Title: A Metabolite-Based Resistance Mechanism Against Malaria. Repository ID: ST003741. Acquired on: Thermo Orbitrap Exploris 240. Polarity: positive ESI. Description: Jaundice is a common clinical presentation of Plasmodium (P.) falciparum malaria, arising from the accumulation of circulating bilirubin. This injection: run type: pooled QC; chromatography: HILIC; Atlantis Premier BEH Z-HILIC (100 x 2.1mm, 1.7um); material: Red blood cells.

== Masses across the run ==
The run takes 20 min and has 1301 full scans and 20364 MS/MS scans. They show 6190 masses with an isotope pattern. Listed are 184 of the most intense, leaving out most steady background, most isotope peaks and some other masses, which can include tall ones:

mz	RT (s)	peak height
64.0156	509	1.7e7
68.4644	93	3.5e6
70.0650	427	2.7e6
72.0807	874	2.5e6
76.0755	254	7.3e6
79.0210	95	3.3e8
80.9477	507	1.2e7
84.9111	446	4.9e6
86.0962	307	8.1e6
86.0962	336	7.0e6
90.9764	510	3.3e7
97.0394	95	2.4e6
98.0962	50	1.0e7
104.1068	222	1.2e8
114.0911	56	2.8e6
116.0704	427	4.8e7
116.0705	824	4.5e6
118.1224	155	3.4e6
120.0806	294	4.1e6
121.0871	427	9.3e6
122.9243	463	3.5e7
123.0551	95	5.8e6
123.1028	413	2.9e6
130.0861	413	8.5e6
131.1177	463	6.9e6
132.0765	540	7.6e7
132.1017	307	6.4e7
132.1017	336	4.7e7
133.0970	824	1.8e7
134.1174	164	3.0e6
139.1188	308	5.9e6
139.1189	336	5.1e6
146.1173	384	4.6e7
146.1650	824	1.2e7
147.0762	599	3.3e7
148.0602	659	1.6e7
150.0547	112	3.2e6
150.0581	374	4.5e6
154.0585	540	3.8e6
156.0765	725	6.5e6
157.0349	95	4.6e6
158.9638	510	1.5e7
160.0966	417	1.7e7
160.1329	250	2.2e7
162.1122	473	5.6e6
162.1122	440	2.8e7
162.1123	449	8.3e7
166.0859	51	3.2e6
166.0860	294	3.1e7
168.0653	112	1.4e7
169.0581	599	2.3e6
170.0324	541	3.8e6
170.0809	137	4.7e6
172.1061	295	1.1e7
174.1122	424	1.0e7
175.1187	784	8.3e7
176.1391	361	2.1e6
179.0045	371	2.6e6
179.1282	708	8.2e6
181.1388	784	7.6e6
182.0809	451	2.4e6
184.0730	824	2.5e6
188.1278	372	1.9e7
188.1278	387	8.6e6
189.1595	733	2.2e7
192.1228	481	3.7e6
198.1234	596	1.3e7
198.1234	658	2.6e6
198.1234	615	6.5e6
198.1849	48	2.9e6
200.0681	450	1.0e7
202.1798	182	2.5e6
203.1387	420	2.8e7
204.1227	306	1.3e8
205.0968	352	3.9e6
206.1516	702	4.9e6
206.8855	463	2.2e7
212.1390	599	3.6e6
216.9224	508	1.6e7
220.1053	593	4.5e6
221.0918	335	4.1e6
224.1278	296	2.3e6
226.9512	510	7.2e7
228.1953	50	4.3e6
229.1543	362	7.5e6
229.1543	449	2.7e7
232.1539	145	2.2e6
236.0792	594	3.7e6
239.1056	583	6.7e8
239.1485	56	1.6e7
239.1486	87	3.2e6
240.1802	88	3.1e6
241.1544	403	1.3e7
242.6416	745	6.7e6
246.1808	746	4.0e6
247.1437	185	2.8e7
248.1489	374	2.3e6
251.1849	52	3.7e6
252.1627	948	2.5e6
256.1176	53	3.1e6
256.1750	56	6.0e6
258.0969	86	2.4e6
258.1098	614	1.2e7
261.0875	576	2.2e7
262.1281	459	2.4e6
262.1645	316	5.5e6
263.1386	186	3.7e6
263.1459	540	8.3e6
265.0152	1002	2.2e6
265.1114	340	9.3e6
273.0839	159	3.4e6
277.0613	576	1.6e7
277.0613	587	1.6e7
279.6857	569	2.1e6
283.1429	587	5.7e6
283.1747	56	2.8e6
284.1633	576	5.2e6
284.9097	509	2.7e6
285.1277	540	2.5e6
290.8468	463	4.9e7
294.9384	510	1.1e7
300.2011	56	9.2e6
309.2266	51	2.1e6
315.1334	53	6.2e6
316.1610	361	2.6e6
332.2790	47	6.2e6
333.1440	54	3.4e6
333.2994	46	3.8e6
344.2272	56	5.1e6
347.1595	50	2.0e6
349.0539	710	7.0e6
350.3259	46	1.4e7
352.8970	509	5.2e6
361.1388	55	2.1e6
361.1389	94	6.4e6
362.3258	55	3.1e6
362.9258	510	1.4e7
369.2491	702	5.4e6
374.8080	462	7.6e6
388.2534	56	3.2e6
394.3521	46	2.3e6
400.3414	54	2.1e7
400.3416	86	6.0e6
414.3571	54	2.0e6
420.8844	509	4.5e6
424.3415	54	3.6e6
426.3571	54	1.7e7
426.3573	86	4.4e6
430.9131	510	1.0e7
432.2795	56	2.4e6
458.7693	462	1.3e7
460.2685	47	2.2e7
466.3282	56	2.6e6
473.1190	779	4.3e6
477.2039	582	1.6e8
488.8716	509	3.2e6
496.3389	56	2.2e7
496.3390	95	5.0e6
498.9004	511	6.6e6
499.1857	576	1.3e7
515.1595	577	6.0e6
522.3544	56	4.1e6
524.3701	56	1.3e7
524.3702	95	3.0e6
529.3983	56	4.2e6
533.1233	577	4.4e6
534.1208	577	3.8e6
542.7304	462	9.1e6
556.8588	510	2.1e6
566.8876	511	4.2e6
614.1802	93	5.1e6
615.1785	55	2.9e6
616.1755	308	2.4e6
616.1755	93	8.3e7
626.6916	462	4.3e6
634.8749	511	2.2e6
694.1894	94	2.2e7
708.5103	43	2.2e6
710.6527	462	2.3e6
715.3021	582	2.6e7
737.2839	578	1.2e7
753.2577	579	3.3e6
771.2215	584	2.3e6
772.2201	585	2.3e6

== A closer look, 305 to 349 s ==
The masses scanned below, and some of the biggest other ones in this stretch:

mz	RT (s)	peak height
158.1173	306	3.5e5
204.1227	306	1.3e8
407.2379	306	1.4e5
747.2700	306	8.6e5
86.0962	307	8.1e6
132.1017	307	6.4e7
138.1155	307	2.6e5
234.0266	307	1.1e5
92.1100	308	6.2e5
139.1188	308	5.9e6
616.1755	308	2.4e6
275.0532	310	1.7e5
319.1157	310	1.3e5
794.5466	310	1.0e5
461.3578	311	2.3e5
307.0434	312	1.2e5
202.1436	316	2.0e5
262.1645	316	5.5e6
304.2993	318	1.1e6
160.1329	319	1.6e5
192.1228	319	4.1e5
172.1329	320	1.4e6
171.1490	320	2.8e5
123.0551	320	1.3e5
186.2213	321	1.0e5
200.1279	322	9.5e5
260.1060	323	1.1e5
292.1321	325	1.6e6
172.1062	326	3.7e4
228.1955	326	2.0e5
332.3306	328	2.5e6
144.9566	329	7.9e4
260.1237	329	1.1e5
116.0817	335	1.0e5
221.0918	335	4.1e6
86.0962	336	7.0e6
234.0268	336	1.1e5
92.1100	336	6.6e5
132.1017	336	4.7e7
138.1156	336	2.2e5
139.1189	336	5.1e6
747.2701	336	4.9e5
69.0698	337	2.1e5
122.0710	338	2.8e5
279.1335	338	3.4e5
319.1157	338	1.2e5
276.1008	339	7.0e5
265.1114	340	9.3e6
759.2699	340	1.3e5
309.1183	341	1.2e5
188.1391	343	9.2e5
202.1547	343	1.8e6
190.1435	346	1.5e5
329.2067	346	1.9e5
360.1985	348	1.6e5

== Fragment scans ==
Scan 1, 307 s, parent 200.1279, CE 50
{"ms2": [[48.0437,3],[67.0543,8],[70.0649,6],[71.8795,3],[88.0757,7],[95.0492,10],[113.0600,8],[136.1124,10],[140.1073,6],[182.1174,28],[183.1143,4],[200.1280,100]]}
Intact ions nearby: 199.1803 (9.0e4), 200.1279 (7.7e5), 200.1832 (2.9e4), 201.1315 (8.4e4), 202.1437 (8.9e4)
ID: Likely formula C10H17NO3 ([M+H]+, ion C10H18NO3+). Confidence 0.97.
Fragment ions:
  m/z 48.0437 CH6NO+ (loss of C9H12O2)
  m/z 67.0543 C5H7+ (loss of C5H11NO3)
  m/z 70.0649 C4H8N+ (loss of C6H10O3)
  m/z 88.0757 C4H10NO+ (loss of C6H8O2)
  m/z 95.0492 C6H7O+ (loss of C4H11NO2)
  m/z 113.0600 C6H9O2+ (loss of C4H9NO)
  m/z 136.1124 C9H14N+ (loss of CH2O2 + H2O)
  m/z 140.1073 C8H14NO+ (loss of C2H4O2)
  m/z 182.1174 C10H16NO2+ (loss of H2O)
  m/z 200.1280 C10H18NO3+ precursor

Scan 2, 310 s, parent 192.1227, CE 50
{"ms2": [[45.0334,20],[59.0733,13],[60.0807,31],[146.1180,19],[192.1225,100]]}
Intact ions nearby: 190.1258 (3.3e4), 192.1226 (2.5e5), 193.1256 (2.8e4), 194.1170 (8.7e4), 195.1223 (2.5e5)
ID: The ion is C8H18NO4+. Confidence 1.00.
Fragment ions:
  m/z 45.0334 C2H5O+ (loss of C6H13NO3)
  m/z 60.0807 C3H10N+ (loss of C5H8O4)
  m/z 146.1180 C7H16NO2+ (loss of CH2O2)
  m/z 192.1225 C8H18NO4+ precursor

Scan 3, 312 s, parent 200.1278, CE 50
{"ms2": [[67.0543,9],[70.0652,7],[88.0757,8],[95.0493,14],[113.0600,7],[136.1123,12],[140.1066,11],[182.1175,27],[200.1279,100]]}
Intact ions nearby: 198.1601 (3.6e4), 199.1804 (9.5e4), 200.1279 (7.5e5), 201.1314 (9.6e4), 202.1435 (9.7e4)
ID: Likely formula C10H17NO3 ([M+H]+, ion C10H18NO3+). Confidence 0.98.
Fragment ions:
  m/z 67.0543 C5H7+ (loss of C5H11NO3)
  m/z 70.0652 C4H8N+ (loss of C6H10O3)
  m/z 88.0757 C4H10NO+ (loss of C6H8O2)
  m/z 95.0493 C6H7O+ (loss of C4H11NO2)
  m/z 113.0600 C6H9O2+ (loss of C4H9NO)
  m/z 136.1123 C9H14N+ (loss of CH2O2 + H2O)
  m/z 140.1066 C8H14NO+ (loss of C2H4O2)
  m/z 182.1175 C10H16NO2+ (loss of H2O)
  m/z 200.1279 C10H18NO3+ precursor

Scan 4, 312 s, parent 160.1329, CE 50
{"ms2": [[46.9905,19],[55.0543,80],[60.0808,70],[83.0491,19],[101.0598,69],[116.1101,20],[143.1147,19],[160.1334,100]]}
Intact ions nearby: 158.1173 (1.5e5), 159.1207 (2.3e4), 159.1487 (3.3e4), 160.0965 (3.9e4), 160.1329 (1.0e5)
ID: The ion is C8H18NO2+. Confidence 1.00.
Fragment ions:
  m/z 55.0543 C4H7+ (loss of C4H11NO2)
  m/z 60.0808 C3H10N+ (loss of C5H8O2)
  m/z 83.0491 C5H7O+
  m/z 101.0598 C5H9O2+ (loss of C3H9N)
  m/z 160.1334 C8H18NO2+ precursor

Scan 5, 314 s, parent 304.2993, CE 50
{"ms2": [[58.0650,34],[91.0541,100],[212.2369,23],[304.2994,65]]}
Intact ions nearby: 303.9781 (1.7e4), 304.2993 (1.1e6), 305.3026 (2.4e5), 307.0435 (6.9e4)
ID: [M]+ of C21H38N: Benzododecinium, CCCCCCCCCCCC[N+](C)(C)Cc1ccccc1, or an isomer much like it. Confidence 0.97. Likely class: Benzene and substituted derivatives.
Fragment ions:
  m/z 58.0650 C3H8N+
  m/z 91.0541 C7H7+
  m/z 212.2369 C14H30N+ (loss of C7H8)
  m/z 304.2994 C21H38N+ precursor

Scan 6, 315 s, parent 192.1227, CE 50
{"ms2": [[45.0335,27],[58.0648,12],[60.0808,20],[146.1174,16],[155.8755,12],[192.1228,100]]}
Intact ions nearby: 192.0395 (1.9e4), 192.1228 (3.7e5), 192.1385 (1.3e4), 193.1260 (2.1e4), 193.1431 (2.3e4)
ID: The ion is C8H18NO4+. Confidence 1.00.
Fragment ions:
  m/z 45.0335 C2H5O+ (loss of C6H13NO3)
  m/z 58.0648 C3H8N+ (loss of C5H10O4)
  m/z 60.0808 C3H10N+ (loss of C5H8O4)
  m/z 146.1174 C7H16NO2+ (loss of CH2O2)
  m/z 192.1228 C8H18NO4+ precursor

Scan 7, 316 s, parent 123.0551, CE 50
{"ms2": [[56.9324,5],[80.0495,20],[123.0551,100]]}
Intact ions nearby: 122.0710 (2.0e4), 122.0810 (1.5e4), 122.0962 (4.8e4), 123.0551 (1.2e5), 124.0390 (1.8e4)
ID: Likely formula C6H6N2O ([M+H]+, ion C6H7N2O+). This scan alone may not settle the call. Confidence 0.91.
Fragment ions:
  m/z 80.0495 C5H6N+ (loss of HNCO)
  m/z 123.0551 C6H7N2O+ precursor

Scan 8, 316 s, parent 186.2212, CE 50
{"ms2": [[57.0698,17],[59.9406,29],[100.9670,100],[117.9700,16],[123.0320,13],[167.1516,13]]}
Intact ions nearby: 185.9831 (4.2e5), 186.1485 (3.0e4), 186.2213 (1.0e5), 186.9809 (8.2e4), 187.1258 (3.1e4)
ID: Best ion formula, uncertain: C12H28N+. Much of the strong signal is not assigned to this ion. The spectrum may be mixed.

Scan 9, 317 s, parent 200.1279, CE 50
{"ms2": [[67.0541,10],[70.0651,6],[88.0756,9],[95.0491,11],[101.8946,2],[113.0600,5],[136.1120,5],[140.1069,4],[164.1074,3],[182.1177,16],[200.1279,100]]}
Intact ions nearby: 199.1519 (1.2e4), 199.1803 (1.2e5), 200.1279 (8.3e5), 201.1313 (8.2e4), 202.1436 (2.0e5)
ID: Likely formula C10H17NO3 ([M+H]+, ion C10H18NO3+). Confidence 0.98.
Fragment ions:
  m/z 67.0541 C5H7+ (loss of C5H11NO3)
  m/z 70.0651 C4H8N+ (loss of C6H10O3)
  m/z 88.0756 C4H10NO+ (loss of C6H8O2)
  m/z 95.0491 C6H7O+ (loss of C4H11NO2)
  m/z 113.0600 C6H9O2+ (loss of C4H9NO)
  m/z 136.1120 C9H14N+ (loss of CH2O2 + H2O)
  m/z 140.1069 C8H14NO+ (loss of C2H4O2)
  m/z 164.1074 C10H14NO+ (loss of 2 H2O)
  m/z 182.1177 C10H16NO2+ (loss of H2O)
  m/z 200.1279 C10H18NO3+ precursor

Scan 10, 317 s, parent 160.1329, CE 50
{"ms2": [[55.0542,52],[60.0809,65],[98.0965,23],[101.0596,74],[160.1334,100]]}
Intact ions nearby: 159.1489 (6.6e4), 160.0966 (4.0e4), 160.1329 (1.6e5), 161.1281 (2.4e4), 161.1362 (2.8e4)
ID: The ion is C8H18NO2+. Confidence 1.00.
Fragment ions:
  m/z 55.0542 C4H7+ (loss of C4H11NO2)
  m/z 60.0809 C3H10N+ (loss of C5H8O2)
  m/z 98.0965 C6H12N+ (loss of C2H6O2)
  m/z 101.0596 C5H9O2+ (loss of C3H9N)
  m/z 160.1334 C8H18NO2+ precursor

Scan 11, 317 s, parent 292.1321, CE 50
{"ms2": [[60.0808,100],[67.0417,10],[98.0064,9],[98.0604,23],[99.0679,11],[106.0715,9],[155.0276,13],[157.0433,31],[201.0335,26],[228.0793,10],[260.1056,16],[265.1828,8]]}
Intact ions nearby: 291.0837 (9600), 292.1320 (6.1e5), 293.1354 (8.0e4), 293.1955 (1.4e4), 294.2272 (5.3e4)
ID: Mass differences fit CH4O to 260.1056. Formula candidates: C11H22N3O4S+, score 0.80. The first would be C11H21N3O4S as [M+H]+. If C11H22N3O4S+: fragments: 260.1056 C10H18N3O3S+, 228.0793 C9H14N3O2S+, 157.0433 C6H9N2OS+, 155.0276 C6H7N2OS+, 98.0604 C5H8NO+, 98.0064 C4H4NS+, 60.0808 C3H10N+.

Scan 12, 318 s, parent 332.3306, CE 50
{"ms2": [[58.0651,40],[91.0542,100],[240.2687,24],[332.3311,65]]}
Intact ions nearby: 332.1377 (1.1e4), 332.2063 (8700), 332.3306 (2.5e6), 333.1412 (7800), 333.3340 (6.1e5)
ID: [M]+ of C23H42N: Benzyl-dimethyl-tetradecylammonium, CCCCCCCCCCCCCC[N+](C)(C)Cc1ccccc1, or an isomer much like it. Confidence 0.97. Likely class: Benzene and substituted derivatives.
Fragment ions:
  m/z 58.0651 C3H8N+
  m/z 91.0542 C7H7+
  m/z 240.2687 C16H34N+ (loss of C7H8)
  m/z 332.3311 C23H42N+ precursor

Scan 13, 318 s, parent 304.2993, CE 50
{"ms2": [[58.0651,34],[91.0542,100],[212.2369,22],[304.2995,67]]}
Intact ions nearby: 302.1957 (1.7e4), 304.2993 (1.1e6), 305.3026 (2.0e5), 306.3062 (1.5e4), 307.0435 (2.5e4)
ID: [M]+ of C21H38N: Benzododecinium, CCCCCCCCCCCC[N+](C)(C)Cc1ccccc1, or an isomer much like it. Confidence 0.97. Likely class: Benzene and substituted derivatives.
Fragment ions:
  m/z 58.0651 C3H8N+
  m/z 91.0542 C7H7+
  m/z 212.2369 C14H30N+ (loss of C7H8)
  m/z 304.2995 C21H38N+ precursor

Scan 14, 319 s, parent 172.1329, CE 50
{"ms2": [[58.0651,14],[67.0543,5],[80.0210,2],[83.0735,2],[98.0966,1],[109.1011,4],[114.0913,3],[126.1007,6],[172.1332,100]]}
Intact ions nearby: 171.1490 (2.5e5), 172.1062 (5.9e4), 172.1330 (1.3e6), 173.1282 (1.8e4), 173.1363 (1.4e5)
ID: The ion is C9H18NO2+. Confidence 1.00.
Fragment ions:
  m/z 58.0651 C3H8N+ (loss of C6H10O2)
  m/z 67.0543 C5H7+ (loss of C4H11NO2)
  m/z 98.0966 C6H12N+ (loss of C3H6O2)
  m/z 109.1011 C8H13+ (loss of CH5NO2)
  m/z 114.0913 C6H12NO+ (loss of C3H6O)
  m/z 172.1332 C9H18NO2+ precursor

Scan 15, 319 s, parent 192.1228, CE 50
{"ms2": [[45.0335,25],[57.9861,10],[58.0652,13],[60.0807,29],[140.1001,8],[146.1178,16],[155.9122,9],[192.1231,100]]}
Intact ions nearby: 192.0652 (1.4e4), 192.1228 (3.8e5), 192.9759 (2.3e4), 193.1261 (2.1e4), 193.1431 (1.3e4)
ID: The ion is C8H18NO4+. Confidence 1.00.
Fragment ions:
  m/z 45.0335 C2H5O+ (loss of C6H13NO3)
  m/z 58.0652 C3H8N+ (loss of C5H10O4)
  m/z 60.0807 C3H10N+ (loss of C5H8O4)
  m/z 146.1178 C7H16NO2+ (loss of CH2O2)
  m/z 192.1231 C8H18NO4+ precursor

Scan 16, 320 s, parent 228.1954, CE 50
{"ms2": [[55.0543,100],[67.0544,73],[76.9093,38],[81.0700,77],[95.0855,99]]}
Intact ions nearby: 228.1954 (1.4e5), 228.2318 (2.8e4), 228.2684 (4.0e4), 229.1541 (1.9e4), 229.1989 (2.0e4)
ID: The ion is C13H26NO2+. Confidence 1.00.
Fragment ions:
  m/z 55.0543 C4H7+ (loss of C9H19NO2)
  m/z 67.0544 C5H7+ (loss of C8H19NO2)
  m/z 81.0700 C6H9+ (loss of C7H17NO2)
  m/z 95.0855 C7H11+ (loss of C6H15NO2)

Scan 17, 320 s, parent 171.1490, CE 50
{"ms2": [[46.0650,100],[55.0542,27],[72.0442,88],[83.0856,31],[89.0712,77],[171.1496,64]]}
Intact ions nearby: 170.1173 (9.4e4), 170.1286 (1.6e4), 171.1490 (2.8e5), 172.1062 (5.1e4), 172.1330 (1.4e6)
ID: C9H18N2O, seen as [M+H]+; assigned to 3-Cyclohexyl-1,1-dimethylurea, CN(C)C(=O)NC1CCCCC1. Confidence 0.92. Likely class: Organic carbonic acids and derivatives.
Candidates for C9H18N2O [M+H]+, with the chance of each:
  0.92 3-Cyclohexyl-1,1-dimethylurea, CN(C)C(=O)NC1CCCCC1
  0.08 something else
Fragment ions:
  m/z 46.0650 C2H8N+ (loss of C7H11NO)
  m/z 55.0542 C4H7+ (loss of C5H12N2O)
  m/z 72.0442 C3H6NO+ (loss of C6H13N)
  m/z 83.0856 C6H11+ (*C1CCCCC1)
  m/z 89.0712 C3H9N2O+ (loss of C6H10)
  m/z 171.1496 C9H19N2O+ precursor

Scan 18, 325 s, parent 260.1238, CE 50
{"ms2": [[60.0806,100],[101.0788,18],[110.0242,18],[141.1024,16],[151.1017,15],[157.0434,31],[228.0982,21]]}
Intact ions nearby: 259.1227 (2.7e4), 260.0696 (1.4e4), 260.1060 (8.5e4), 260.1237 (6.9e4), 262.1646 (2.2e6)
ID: Unassigned. The spectrum may be mixed.

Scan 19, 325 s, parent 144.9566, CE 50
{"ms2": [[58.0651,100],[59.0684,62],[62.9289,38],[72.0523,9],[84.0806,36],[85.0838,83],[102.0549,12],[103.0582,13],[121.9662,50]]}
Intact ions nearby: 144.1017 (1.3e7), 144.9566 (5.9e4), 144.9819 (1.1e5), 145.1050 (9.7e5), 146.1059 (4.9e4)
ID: Likely inorganic or metal-containing ion. This scan alone may not settle the call. Confidence 0.78. The spectrum may be mixed.

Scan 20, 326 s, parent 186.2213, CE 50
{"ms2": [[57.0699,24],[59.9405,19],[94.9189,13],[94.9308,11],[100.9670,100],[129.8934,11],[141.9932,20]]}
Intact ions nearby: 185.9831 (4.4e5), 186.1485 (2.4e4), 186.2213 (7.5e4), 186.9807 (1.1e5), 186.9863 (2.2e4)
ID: Best ion formula, uncertain: C12H28N+. Much of the strong signal is not assigned to this ion. The spectrum may be mixed.

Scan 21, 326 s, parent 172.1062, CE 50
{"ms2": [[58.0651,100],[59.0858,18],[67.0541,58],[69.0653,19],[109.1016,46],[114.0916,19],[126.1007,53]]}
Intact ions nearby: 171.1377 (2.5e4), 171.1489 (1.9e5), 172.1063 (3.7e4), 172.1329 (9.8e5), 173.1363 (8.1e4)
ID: Mass differences fit CH2O2 to 126.1007. The spectrum may be mixed.

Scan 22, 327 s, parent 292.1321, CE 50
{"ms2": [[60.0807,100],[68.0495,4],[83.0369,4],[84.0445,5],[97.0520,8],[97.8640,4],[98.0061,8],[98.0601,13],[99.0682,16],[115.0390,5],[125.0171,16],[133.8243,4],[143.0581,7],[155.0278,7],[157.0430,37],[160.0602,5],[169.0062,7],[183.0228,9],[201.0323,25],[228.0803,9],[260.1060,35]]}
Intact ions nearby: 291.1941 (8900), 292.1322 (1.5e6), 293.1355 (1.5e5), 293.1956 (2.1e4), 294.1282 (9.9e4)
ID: Mass differences fit CH4O to 260.1060. Formula candidates: C11H22N3O4S+, score 0.61. The first would be C11H21N3O4S as [M+H]+. If C11H22N3O4S+: assigned ions: 260.1060 C10H18N3O3S+, 228.0803 C9H14N3O2S+, 160.0602 C6H10NO4+, 157.0430 C6H9N2OS+, 155.0278 C6H7N2OS+, 125.0171 C5H5N2S+, 115.0390 C5H7O3+, 98.0601 C5H8NO+, 98.0061 C4H4NS+, 84.0445 C4H6NO+, 60.0807 C3H10N+.

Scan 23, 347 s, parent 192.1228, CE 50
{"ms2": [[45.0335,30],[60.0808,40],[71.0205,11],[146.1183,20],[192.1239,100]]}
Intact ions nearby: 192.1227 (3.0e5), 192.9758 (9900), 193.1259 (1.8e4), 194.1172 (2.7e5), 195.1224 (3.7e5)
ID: The ion is C8H18NO4+. Confidence 0.94.
Fragment ions:
  m/z 45.0335 C2H5O+ (loss of C6H13NO3)
  m/z 60.0808 C3H10N+ (loss of C5H8O4)
  m/z 146.1183 C7H16NO2+ (loss of CH2O2)
  m/z 192.1239 C8H18NO4+ precursor

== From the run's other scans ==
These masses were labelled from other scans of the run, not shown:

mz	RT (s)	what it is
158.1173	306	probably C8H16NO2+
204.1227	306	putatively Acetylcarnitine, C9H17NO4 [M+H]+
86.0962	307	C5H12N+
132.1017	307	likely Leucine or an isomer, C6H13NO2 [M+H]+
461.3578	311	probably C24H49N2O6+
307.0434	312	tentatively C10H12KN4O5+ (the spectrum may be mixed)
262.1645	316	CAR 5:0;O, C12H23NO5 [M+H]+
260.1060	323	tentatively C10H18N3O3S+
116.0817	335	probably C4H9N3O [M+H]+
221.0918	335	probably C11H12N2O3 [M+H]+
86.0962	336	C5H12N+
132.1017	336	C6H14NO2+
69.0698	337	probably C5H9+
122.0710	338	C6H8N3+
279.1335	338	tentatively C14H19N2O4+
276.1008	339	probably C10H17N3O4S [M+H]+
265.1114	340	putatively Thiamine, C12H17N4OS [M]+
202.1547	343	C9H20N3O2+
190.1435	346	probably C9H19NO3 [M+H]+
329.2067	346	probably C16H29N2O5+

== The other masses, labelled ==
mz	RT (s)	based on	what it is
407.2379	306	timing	probably [2M+H]+ of the molecule that gives 204.1227 (putatively Acetylcarnitine)
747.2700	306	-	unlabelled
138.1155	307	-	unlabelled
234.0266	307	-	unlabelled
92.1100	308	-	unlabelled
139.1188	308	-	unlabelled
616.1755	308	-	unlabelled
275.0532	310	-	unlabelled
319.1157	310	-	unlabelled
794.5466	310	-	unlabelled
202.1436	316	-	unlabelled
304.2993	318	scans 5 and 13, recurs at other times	Benzododecinium or an isomer, C21H38N [M]+, usually a lab contaminant (perhaps background, or a peak's tail)
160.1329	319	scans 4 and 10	C8H18NO2+
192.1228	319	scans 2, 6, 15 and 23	C8H18NO4+
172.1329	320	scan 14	C9H18NO2+
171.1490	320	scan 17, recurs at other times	3-Cyclohexyl-1,1-dimethylurea, C9H18N2O [M+H]+ (perhaps background, or a peak's tail)
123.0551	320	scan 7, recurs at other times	probably C6H6N2O [M+H]+ (perhaps background, or a peak's tail)
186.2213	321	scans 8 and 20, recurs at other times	tentatively C12H28N+ (the spectrum may be mixed) (perhaps background, or a peak's tail)
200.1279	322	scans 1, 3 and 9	probably C10H17NO3 [M+H]+
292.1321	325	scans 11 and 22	unlabelled
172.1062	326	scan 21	unlabelled
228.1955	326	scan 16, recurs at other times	C13H26NO2+ (perhaps background, or a peak's tail)
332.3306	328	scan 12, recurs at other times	Benzyl-dimethyl-tetradecylammonium or an isomer, C23H42N [M]+, usually a lab contaminant (perhaps background, or a peak's tail)
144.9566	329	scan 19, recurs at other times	probably an inorganic or metal-containing ion (perhaps background, or a peak's tail)
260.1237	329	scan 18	unlabelled
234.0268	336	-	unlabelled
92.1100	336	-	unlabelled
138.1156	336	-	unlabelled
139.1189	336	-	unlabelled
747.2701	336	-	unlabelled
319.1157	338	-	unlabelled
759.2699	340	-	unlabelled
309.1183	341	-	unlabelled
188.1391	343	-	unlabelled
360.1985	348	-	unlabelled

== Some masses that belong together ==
- At 306 s, 2 masses probably come from one molecule, putatively Acetylcarnitine (C9H17NO4): 204.1227 [M+H]+ and 407.2379 [2M+H]+.